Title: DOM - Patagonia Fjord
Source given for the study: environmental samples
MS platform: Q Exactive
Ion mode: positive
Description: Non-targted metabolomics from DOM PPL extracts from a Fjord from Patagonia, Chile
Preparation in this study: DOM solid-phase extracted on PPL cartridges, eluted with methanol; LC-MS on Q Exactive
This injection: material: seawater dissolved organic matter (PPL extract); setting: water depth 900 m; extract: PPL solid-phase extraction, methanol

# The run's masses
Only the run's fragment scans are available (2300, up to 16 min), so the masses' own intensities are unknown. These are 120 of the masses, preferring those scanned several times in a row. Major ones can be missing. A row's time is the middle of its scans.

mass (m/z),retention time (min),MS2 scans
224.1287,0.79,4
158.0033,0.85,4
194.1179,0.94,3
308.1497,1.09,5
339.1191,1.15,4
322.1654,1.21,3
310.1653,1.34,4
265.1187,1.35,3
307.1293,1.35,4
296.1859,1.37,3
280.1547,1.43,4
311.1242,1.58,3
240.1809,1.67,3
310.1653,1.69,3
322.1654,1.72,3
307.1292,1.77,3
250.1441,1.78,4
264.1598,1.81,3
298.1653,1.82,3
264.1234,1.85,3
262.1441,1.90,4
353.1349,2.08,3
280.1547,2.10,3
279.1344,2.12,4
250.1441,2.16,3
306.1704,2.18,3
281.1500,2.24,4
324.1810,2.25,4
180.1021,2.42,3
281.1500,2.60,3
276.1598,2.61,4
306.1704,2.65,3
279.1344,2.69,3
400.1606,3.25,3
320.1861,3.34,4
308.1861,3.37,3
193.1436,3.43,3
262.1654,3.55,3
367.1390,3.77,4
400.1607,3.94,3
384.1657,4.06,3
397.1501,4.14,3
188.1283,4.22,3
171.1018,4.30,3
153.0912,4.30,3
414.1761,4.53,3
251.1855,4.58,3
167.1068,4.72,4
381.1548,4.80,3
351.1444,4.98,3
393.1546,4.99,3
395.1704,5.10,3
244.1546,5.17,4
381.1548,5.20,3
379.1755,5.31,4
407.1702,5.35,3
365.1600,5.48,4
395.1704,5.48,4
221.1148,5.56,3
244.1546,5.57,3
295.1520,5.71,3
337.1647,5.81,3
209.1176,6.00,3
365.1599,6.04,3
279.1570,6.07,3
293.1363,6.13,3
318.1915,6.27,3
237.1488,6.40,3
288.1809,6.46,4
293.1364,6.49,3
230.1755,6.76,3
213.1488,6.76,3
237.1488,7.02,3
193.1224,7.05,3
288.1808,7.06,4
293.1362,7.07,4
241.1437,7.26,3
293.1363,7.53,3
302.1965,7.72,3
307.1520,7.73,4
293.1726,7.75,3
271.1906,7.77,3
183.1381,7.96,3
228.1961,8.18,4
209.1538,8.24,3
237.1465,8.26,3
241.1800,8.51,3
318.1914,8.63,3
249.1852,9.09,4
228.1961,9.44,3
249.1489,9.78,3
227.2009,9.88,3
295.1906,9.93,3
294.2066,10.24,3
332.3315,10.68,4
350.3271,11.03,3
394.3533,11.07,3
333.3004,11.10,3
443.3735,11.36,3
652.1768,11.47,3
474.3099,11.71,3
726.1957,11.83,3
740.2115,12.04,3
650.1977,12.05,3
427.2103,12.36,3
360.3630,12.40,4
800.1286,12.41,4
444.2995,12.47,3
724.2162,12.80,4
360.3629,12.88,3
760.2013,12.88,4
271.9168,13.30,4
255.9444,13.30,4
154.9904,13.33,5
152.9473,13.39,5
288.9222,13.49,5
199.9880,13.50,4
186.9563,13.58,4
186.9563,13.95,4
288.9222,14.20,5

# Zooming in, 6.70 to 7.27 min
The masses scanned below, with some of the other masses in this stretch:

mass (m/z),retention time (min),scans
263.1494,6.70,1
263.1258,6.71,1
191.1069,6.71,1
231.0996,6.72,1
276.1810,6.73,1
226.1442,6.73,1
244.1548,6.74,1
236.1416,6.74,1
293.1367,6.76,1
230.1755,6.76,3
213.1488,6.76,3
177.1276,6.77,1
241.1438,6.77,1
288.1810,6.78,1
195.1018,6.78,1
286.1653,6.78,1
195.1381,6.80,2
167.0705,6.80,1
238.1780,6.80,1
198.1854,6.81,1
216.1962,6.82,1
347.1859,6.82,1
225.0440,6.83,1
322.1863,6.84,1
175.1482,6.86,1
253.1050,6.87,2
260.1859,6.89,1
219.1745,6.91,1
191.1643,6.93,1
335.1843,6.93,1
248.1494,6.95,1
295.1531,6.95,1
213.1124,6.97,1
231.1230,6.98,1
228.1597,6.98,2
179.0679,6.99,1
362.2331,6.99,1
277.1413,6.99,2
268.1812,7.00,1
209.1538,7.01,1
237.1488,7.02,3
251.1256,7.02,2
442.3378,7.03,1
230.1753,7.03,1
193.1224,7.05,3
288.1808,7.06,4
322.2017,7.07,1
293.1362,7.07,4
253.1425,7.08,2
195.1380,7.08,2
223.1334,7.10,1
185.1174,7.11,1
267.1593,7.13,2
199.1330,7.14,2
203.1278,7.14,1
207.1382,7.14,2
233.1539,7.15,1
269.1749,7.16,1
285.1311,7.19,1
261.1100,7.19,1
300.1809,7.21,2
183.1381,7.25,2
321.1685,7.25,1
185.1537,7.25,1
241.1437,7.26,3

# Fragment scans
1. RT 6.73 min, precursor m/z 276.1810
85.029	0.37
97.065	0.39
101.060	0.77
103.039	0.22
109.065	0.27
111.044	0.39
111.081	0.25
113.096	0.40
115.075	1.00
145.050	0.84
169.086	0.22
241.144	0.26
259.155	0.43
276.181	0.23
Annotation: Ion C13H26NO5+, likely [M+NH4]+ of C13H22O5; structure open.
Annotated peaks: 85.029 C4H5O2+; 97.065 C6H9O+; 101.060 C5H9O2+; 103.039 C4H7O3+; 109.065 C7H9O+; 111.044 C6H7O2+; 111.081 C7H11O+; 113.096 C7H13O+; 115.075 C6H11O2+; 145.050 C6H9O4+; 241.144 C13H21O4+ (H2O + NH3 lost); 259.155 C13H23O5+ (NH3 lost); 276.181 precursor

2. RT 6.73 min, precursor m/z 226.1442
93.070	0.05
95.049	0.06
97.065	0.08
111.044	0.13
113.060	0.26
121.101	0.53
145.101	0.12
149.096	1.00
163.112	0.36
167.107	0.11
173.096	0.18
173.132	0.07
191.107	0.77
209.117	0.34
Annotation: Ion formula C12H20NO3+; adduct and structure open.
Annotated peaks: 93.070 C7H9+; 95.049 C6H7O+; 97.065 C6H9O+; 111.044 C6H7O2+; 113.060 C6H9O2+; 145.101 C11H13+; 149.096 C10H13O+ (C2H7NO2 lost); 163.112 C11H15O+ (CH5NO2 lost); 167.107 C10H15O2+ (C2H5NO lost); 173.096 C12H13O+ (2 H2O + NH3 lost); 191.107 C12H15O2+ (H2O + NH3 lost); 209.117 C12H17O3+ (NH3 lost)

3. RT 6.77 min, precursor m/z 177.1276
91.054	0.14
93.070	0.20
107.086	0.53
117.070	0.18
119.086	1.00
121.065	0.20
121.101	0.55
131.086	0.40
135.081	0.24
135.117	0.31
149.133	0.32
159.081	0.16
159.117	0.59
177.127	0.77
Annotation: Ion formula C12H17O+; adduct and structure open.
Annotated peaks: 91.054 C7H7+ (C5H10O lost); 93.070 C7H9+ (C5H8O lost); 107.086 C8H11+ (C4H6O lost); 117.070 C9H9+ (C3H8O lost); 119.086 C9H11+ (C3H6O lost); 121.065 C8H9O+ (C4H8 lost); 131.086 C10H11+ (C2H6O lost); 135.081 C9H11O+ (C3H6 lost); 135.117 C10H15+ (C2H2O lost); 149.133 C11H17+ (CO lost); 159.117 C12H15+ (H2O lost); 177.127 precursor

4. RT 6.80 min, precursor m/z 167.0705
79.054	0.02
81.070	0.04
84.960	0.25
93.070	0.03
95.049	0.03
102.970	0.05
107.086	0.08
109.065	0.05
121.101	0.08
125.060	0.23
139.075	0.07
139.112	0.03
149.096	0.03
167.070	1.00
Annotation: Ion C9H11O3+, likely [M+H]+ of C9H10O3; structure open.
Chance of each structure for C9H10O3 [M+H]+: 3-phenyllactic acid, O=C(O)C(O)Cc1ccccc1 6%; 3-[5-(hydroxymethyl)furan-2-yl]-2-methylprop-2-enal, CC(C=O)=Cc1ccc(CO)o1 4%; not listed 90%
Annotated peaks: 79.054 C6H7+ (C3H4O3 lost); 81.070 C6H9+ (C3H2O3 lost); 93.070 C7H9+ (C2H2O3 lost); 95.049 C6H7O+ (C3H4O2 lost); 109.065 C7H9O+ (C2H2O2 lost); 125.060 C7H9O2+ (C2H2O lost); 139.075 C8H11O2+ (CO lost); 167.070 precursor

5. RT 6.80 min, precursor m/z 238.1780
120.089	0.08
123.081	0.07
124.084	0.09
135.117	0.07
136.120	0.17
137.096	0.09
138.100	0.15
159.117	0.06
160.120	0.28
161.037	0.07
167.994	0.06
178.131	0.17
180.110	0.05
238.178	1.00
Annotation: Ion formula C12H25NNaO2+; adduct and structure open. This ion alone may not settle the call.

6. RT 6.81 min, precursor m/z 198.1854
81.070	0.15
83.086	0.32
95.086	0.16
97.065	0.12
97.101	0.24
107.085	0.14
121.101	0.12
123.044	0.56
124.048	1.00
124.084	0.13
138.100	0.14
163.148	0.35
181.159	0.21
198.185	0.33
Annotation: Ion formula C12H24NO+; adduct and structure open.
Annotated peaks: 81.070 C6H9+; 83.086 C6H11+; 95.086 C7H11+; 97.065 C6H9O+; 97.101 C7H13+; 107.085 C8H11+; 163.148 C12H19+ (H2O + NH3 lost); 181.159 C12H21O+ (NH3 lost); 198.185 precursor

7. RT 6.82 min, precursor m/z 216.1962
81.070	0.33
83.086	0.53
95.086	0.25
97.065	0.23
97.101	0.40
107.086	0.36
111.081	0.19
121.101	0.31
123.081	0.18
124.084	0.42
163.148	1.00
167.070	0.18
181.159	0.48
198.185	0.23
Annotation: Ion formula C12H26NO2+; adduct and structure open.
Annotated peaks: 81.070 C6H9+; 83.086 C6H11+; 95.086 C7H11+; 97.065 C6H9O+; 97.101 C7H13+; 107.086 C8H11+; 111.081 C7H11O+; 163.148 C12H19+ (2 H2O + NH3 lost); 181.159 C12H21O+ (H2O + NH3 lost); 198.185 C12H24NO+ (H2O lost)

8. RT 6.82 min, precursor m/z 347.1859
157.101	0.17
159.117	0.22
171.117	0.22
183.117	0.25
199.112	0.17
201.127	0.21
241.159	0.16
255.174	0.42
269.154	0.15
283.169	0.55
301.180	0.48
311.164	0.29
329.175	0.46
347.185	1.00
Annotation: Ion C20H27O5+, likely [M+H]+ of C20H26O5; structure open.
Annotated peaks: 157.101 C12H13+; 159.117 C12H15+; 171.117 C13H15+; 183.117 C14H15+; 199.112 C14H15O+; 201.127 C14H17O+; 241.159 C17H21O+; 255.174 C18H23O+ (C2H4O4 lost); 269.154 C18H21O2+ (C2H6O3 lost); 283.169 C19H23O2+ (CH2O2 + H2O lost); 301.180 C19H25O3+ (CH2O2 lost); 311.164 C20H23O3+ (2 H2O lost); 329.175 C20H25O4+ (H2O lost); 347.185 precursor

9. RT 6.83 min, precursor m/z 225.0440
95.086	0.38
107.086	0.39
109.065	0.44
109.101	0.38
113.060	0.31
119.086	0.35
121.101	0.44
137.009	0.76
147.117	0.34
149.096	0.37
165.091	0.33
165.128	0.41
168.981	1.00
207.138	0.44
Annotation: Mass differences fit C4H8 to 168.981. Small ions: 113.060 C6H9O2+, 109.065 C7H9O+. No confident formula. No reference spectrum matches.

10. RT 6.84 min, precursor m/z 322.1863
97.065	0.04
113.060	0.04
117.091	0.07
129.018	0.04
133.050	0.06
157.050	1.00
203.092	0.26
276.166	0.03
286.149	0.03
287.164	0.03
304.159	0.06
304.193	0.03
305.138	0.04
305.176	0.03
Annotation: Ion C14H28NO7+, likely [M+NH4]+ of C14H24O7; structure open.
Annotated peaks: 97.065 C6H9O+; 113.060 C6H9O2+; 117.091 C6H13O2+; 133.050 C5H9O4+; 157.050 C7H9O4+; 203.092 C9H15O5+

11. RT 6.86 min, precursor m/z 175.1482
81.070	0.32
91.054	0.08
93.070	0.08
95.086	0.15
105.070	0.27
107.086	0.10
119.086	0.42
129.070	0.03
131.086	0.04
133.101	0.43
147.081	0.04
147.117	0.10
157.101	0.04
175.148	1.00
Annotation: Ion formula C13H19+; adduct and structure open.
Chance of each structure for C13H20O [M+H-H2O]+: 2,5,5-trimethyl-1,3,6,7-tetrahydronaphthalen-2-ol, CC1(O)CC=C2C(=CCCC2(C)C)C1 12%; CC1=CC2=CC(O)CC(C)(C)C2CC1 (in silico) 3%; not listed 85%
Annotated peaks: 81.070 C6H9+ (C7H10 lost); 91.054 C7H7+ (C6H12 lost); 93.070 C7H9+ (C6H10 lost); 95.086 C7H11+ (C6H8 lost); 105.070 C8H9+ (C5H10 lost); 107.086 C8H11+ (C5H8 lost); 119.086 C9H11+ (C4H8 lost); 131.086 C10H11+ (C3H8 lost); 133.101 C10H13+ (C3H6 lost); 147.117 C11H15+ (C2H4 lost); 175.148 precursor

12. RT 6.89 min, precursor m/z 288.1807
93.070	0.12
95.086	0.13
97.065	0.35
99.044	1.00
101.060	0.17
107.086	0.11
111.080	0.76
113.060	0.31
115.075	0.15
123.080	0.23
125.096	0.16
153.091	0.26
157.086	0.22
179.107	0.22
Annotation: Ion formula C14H26NO5+; adduct and structure open.
Annotated peaks: 93.070 C7H9+; 95.086 C7H11+; 97.065 C6H9O+; 99.044 C5H7O2+; 101.060 C5H9O2+; 107.086 C8H11+; 111.080 C7H11O+; 113.060 C6H9O2+; 115.075 C6H11O2+; 125.096 C8H13O+; 153.091 C9H13O2+; 157.086 C8H13O3+; 179.107 C11H15O2+

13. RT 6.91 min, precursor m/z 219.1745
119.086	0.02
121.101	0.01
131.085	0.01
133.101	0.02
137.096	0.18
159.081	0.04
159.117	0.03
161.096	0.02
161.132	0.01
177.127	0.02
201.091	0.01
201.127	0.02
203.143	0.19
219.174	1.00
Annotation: Ion C15H23O+, likely [M+H]+ of C15H22O; structure open.
Chance of each structure for C15H22O [M+H]+: Nootkatone, C=C(C)C1CCC2=CC(=O)CC(C)C2(C)C1 12%; not listed 88%
Annotated peaks: 119.086 C9H11+; 131.085 C10H11+ (C5H12O lost); 133.101 C10H13+ (C5H10O lost); 137.096 C9H13O+ (C6H10 lost); 159.117 C12H15+ (C3H8O lost); 161.096 C11H13O+ (C4H10 lost); 161.132 C12H17+ (C3H6O lost); 177.127 C12H17O+ (C3H6 lost); 203.143 C14H19O+ (CH4 lost); 219.174 precursor

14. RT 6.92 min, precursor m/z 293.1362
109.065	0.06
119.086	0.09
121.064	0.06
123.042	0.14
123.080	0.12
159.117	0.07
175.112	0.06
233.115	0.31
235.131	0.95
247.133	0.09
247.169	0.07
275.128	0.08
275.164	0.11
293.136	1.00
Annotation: Best ion formula, uncertain: C14H22NaO5+.
Annotated peaks: 109.065 C7H9O+; 119.086 C9H11+; 121.064 C8H9O+; 123.042 C5H8NaO2+; 159.117 C12H15+; 175.112 C12H15O+; 233.115 C12H18NaO3+ (C2H4O2 lost); 235.131 C12H20NaO3+ (C2H2O2 lost); 293.136 precursor

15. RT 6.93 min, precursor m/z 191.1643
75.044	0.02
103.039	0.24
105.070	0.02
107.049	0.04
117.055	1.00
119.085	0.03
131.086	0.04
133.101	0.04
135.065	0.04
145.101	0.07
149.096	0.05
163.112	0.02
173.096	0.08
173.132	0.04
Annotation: No confident formula. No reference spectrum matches.

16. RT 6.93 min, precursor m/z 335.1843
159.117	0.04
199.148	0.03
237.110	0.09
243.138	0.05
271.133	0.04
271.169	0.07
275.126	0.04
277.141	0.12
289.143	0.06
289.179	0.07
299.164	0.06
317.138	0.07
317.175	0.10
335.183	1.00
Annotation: Mass differences fit 2 H2O to 299.164, CH2O2 to 289.179, C2H6O to 289.143, CH2O2 + H2O to 271.169. Small ions: 159.117 C12H15+. No confident formula. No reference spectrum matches.

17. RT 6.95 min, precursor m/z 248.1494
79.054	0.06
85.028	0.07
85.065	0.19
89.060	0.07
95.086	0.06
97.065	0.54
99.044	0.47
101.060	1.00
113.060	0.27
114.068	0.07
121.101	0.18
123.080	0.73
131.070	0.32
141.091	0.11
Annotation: Ion C11H22NO5+, likely [M+NH4]+ of C11H18O5; structure open.
Annotated peaks: 79.054 C6H7+; 85.028 C4H5O2+; 85.065 C5H9O+; 89.060 C4H9O2+; 95.086 C7H11+; 97.065 C6H9O+; 99.044 C5H7O2+; 101.060 C5H9O2+; 113.060 C6H9O2+; 131.070 C6H11O3+; 141.091 C8H13O2+

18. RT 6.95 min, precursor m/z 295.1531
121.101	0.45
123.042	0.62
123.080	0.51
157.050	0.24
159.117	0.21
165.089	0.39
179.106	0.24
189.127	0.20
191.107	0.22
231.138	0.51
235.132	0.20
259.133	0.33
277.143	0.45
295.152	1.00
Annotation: Mass differences fit H2O to 277.143, C2H4O2 to 235.132, CH2O2 + H2O to 231.138. Small ions: 159.117 C12H15+, 157.050 C7H9O4+. No confident formula. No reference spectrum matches.

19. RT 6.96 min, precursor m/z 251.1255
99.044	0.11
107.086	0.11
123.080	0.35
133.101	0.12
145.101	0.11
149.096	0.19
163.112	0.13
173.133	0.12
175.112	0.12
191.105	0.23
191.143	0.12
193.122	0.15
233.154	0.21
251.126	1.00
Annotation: Best ion formula, uncertain: C12H20NaO4+.
Annotated peaks: 99.044 C5H7O2+; 107.086 C8H11+; 133.101 C10H13+; 145.101 C11H13+; 149.096 C10H13O+; 163.112 C11H15O+; 175.112 C12H15O+; 193.122 C12H17O2+; 251.126 precursor

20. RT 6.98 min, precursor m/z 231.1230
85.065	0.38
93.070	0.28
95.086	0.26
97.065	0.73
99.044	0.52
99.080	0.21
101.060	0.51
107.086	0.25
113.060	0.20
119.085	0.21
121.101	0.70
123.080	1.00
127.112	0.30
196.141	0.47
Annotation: Comes out with scan 17, and together they fit one molecule, C11H18O5, as [M+NH4]+ there and [M+H]+ here. The ion is then C11H19O5+.
Annotated peaks: 85.065 C5H9O+; 93.070 C7H9+; 95.086 C7H11+; 97.065 C6H9O+; 99.044 C5H7O2+; 99.080 C6H11O+; 101.060 C5H9O2+; 107.086 C8H11+; 113.060 C6H9O2+; 119.085 C9H11+; 127.112 C8H15O+

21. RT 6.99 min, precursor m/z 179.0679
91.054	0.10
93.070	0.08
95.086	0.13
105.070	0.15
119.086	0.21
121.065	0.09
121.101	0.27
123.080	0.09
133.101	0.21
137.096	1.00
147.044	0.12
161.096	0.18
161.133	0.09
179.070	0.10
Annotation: Best ion formula, uncertain: C8H12NaO3+. Much of the strong signal is not assigned to this ion.

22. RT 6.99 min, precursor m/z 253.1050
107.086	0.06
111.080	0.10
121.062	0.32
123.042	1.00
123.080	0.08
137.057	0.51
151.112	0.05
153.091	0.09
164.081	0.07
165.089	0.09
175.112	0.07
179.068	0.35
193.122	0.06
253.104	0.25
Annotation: Appears at about the same time as scan 17, and the two masses fit one molecule, C11H18O5, as [M+NH4]+ there and [M+Na]+ here. So this ion is probably C11H18NaO5+.
Annotated peaks: 107.086 C8H11+; 111.080 C7H11O+; 121.062 C6H10NaO+; 123.042 C5H8NaO2+; 137.057 C6H10NaO2+; 151.112 C10H15O+; 153.091 C9H13O2+; 165.089 C8H14NaO2+ (C3H4O3 lost); 179.068 C8H12NaO3+ (C3H6O2 lost); 253.104 precursor

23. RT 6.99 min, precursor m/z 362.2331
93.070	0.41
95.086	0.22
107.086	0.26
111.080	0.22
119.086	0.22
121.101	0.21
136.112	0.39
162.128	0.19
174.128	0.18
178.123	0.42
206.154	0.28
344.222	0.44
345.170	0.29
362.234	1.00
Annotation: Ion C21H32NO4+, likely [M+H]+ of C21H31NO4; structure open.
Annotated peaks: 93.070 C7H9+; 95.086 C7H11+; 107.086 C8H11+; 111.080 C7H11O+; 119.086 C9H11+; 136.112 C9H14N+; 162.128 C11H16N+; 174.128 C12H16N+; 178.123 C11H16NO+; 206.154 C13H20NO+; 344.222 C21H30NO3+ (H2O lost); 362.234 precursor

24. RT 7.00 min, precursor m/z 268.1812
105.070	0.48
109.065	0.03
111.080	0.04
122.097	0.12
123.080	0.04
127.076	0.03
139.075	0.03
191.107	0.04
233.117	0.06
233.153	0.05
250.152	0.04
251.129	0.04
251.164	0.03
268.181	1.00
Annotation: Best ion formula, uncertain: C17H22N3+.
Annotated peaks: 105.070 C8H9+; 122.097 C8H12N+; 268.181 precursor

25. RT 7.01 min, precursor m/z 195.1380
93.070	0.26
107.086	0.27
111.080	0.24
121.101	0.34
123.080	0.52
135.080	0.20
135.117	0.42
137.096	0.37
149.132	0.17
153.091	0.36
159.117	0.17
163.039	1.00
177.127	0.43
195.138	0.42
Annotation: Ion formula C12H19O2+; adduct and structure open.
Annotated peaks: 93.070 C7H9+; 107.086 C8H11+ (C4H8O2 lost); 111.080 C7H11O+ (C5H8O lost); 135.080 C9H11O+ (C3H8O lost); 135.117 C10H15+ (C2H4O2 lost); 137.096 C9H13O+ (C3H6O lost); 149.132 C11H17+ (CH2O2 lost); 153.091 C9H13O2+ (C3H6 lost); 159.117 C12H15+ (2 H2O lost); 177.127 C12H17O+ (H2O lost); 195.138 precursor

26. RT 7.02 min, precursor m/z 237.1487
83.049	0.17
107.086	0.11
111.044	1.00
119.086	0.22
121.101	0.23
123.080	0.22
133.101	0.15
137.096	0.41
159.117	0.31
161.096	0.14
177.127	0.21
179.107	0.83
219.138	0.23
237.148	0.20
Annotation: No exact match. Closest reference: 7-methylidene-10-oxo-4-propan-2-ylundec-5-enoic acid, C=C(C=CC(CCC(=O)O)C(C)C)CCC(C)=O ([M+H]+ 253.1798), shifted by -16.0313 (-CH4). Likely C14H20O3, observed as [M+H]+. Treat the relationship as a lead only.
Annotated peaks: 107.086 C8H11+; 111.044 C6H7O2+; 119.086 C9H11+; 133.101 C10H13+; 137.096 C9H13O+; 159.117 C12H15+ (C2H6O3 lost); 161.096 C11H13O+ (C3H8O2 lost); 177.127 C12H17O+ (C2H4O2 lost); 179.107 C11H15O2+ (C3H6O lost); 219.138 C14H19O2+ (H2O lost); 237.148 precursor

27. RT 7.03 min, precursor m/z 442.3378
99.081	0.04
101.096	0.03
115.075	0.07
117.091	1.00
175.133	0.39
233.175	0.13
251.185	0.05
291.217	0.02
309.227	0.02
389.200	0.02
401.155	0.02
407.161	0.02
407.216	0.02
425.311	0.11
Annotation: [M+NH4]+ of C21H44O8, probably PPG (7), CC(O)COC(C)COC(C)COC(C)COC(C)COC(C)COC(C)CO. Class: Organooxygen compounds.
Chance of each structure for C21H44O8 [M+NH4]+: PPG (7), CC(O)COC(C)COC(C)COC(C)COC(C)COC(C)COC(C)CO 76%; CC(O)COCC(C)OCC(C)OCC(C)OCC(C)OCC(C)OCC(C)O 4%; not listed 20%
Annotated peaks: 99.081 C6H11O+; 115.075 C6H11O2+; 117.091 C6H13O2+; 175.133 C9H19O3+; 233.175 C12H25O4+; 251.185 C12H27O5+; 425.311 C21H45O8+ (NH3 lost)

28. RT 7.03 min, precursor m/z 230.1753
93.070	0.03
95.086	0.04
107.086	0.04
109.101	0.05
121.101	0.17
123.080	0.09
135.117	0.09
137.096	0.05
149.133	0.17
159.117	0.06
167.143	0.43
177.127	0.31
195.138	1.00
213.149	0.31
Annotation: Ion formula C12H24NO3+; adduct and structure open.
Annotated peaks: 109.101 C8H13+; 135.117 C10H15+; 137.096 C9H13O+; 149.133 C11H17+; 159.117 C12H15+; 167.143 C11H19O+ (CH5NO2 lost); 177.127 C12H17O+ (2 H2O + NH3 lost); 195.138 C12H19O2+ (H2O + NH3 lost); 213.149 C12H21O3+ (NH3 lost)

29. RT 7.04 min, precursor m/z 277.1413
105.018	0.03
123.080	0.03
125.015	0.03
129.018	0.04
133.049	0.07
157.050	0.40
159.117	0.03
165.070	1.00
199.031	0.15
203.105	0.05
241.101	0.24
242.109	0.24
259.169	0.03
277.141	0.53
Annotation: Ion formula C14H22NaO4+; adduct and structure open. This scan alone may not settle the call.

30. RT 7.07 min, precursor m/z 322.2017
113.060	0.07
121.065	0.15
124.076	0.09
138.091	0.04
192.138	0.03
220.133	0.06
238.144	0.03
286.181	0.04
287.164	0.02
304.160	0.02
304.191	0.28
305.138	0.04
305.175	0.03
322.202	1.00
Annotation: Ion formula C18H28NO4+; adduct and structure open.
Annotated peaks: 113.060 C6H9O2+; 121.065 C8H9O+; 124.076 C7H10NO+; 138.091 C8H12NO+; 192.138 C12H18NO+; 220.133 C13H18NO2+; 238.144 C13H20NO3+ (C5H8O lost); 286.181 C18H24NO2+ (2 H2O lost); 287.164 C18H23O3+ (H2O + NH3 lost); 304.191 C18H26NO3+ (H2O lost); 305.175 C18H25O4+ (NH3 lost); 322.202 precursor

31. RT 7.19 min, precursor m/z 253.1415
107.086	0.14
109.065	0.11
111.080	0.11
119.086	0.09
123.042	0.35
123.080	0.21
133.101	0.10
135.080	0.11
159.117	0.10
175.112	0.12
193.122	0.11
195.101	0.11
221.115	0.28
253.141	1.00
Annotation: Best ion formula, uncertain: C12H22NaO4+.
Annotated peaks: 107.086 C8H11+; 109.065 C7H9O+; 111.080 C7H11O+; 119.086 C9H11+; 123.042 C5H8NaO2+; 133.101 C10H13+; 135.080 C9H11O+; 159.117 C12H15+; 175.112 C12H15O+; 193.122 C12H17O2+; 221.115 C11H18NaO3+ (CH4O lost); 253.141 precursor

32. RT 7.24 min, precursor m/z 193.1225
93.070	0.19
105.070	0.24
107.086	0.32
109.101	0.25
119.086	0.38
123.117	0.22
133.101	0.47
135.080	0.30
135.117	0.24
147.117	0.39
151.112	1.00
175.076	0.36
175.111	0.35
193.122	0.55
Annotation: Ion formula C12H17O2+; adduct and structure open.
Annotated peaks: 93.070 C7H9+; 105.070 C8H9+ (C4H8O2 lost); 107.086 C8H11+ (C4H6O2 lost); 109.101 C8H13+ (C4H4O2 lost); 119.086 C9H11+ (C3H6O2 lost); 123.117 C9H15+ (C3H2O2 lost); 133.101 C10H13+ (C2H4O2 lost); 135.080 C9H11O+ (C3H6O lost); 135.117 C10H15+ (C2H2O2 lost); 147.117 C11H15+ (CH2O2 lost); 151.112 C10H15O+ (C2H2O lost); 175.111 C12H15O+ (H2O lost); 193.122 precursor

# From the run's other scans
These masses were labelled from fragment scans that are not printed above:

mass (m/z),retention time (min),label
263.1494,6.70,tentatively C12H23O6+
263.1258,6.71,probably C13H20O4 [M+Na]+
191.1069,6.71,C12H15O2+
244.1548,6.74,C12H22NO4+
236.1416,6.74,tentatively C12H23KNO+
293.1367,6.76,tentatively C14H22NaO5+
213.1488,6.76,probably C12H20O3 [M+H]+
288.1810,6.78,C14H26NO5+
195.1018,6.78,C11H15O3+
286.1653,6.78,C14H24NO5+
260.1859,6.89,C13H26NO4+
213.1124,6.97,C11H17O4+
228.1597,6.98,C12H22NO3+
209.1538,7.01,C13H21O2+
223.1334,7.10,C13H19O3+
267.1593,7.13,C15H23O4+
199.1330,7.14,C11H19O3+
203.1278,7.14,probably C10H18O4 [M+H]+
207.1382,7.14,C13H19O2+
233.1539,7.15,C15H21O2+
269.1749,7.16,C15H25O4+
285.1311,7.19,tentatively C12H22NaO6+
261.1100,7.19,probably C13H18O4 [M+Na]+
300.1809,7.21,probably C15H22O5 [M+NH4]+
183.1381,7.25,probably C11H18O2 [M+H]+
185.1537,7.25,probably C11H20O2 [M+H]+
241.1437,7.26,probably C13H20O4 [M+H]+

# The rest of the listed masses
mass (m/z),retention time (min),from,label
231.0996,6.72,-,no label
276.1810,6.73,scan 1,probably C13H22O5 [M+NH4]+
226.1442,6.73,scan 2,C12H20NO3+
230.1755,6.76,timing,probably [M+NH4]+ of the molecule that gives 213.1488 (C12H20O3)
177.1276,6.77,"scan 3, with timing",probably [M+H-2H2O]+ of the molecule that gives 213.1488 (C12H20O3)
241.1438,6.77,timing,probably [M+H-H2O]+ of the molecule that gives 276.1810 (C13H22O5)
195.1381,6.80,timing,probably [M+H-H2O]+ of the molecule that gives 213.1488 (C12H20O3)
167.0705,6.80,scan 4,probably C9H10O3 [M+H]+
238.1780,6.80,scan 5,probably C12H25NNaO2+
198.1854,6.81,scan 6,C12H24NO+
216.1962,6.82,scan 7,C12H26NO2+
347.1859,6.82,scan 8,probably C20H26O5 [M+H]+
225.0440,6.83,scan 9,no label
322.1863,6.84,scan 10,probably C14H24O7 [M+NH4]+
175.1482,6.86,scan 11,C13H19+
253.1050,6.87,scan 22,probably C11H18O5 [M+Na]+
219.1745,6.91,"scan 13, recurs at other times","probably C15H22O [M+H]+ (perhaps background, or a peak's tail)"
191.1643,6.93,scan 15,no label
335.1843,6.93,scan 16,no label
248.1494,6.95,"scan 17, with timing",probably [M+NH4]+ of the molecule that gives 231.1230 (C11H18O5)
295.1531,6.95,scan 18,no label
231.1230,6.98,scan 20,probably C11H18O5 [M+H]+
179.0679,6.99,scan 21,tentatively C8H12NaO3+ (the spectrum may be mixed)
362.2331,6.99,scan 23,probably C21H31NO4 [M+H]+
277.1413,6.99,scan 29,probably C14H22NaO4+
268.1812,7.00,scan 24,tentatively C17H22N3+
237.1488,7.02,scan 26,probably C14H20O3 [M+H]+
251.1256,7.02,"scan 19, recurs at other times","tentatively C12H20NaO4+ (perhaps background, or a peak's tail)"
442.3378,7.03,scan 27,"likely PPG (7), C21H44O8 [M+NH4]+, usually a lab contaminant"
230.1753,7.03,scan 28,C12H24NO3+
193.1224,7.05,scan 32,C12H17O2+
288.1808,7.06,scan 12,C14H26NO5+
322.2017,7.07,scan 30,C18H28NO4+
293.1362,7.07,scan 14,tentatively C14H22NaO5+
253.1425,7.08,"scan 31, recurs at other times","tentatively C12H22NaO4+ (perhaps background, or a peak's tail)"
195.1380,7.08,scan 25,C12H19O2+
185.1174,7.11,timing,probably [M+H-H2O]+ of the molecule that gives 203.1278 (C10H18O4)
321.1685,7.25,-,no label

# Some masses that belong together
- At 6.73 min, 2 masses probably come from one molecule, C13H22O5: 276.1810 [M+NH4]+ and 241.1438 [M+H-H2O]+.
- At 6.76 min, 4 masses probably come from one molecule, C12H20O3: 213.1488 [M+H]+, 230.1755 [M+NH4]+, 195.1381 [M+H-H2O]+ and 177.1276 [M+H-2H2O]+.
- At 6.98 min, 2 masses probably come from one molecule, C11H18O5: 231.1230 [M+H]+ and 248.1494 [M+NH4]+.
- At 7.14 min, 2 masses probably come from one molecule, C10H18O4: 203.1278 [M+H]+ and 185.1174 [M+H-H2O]+.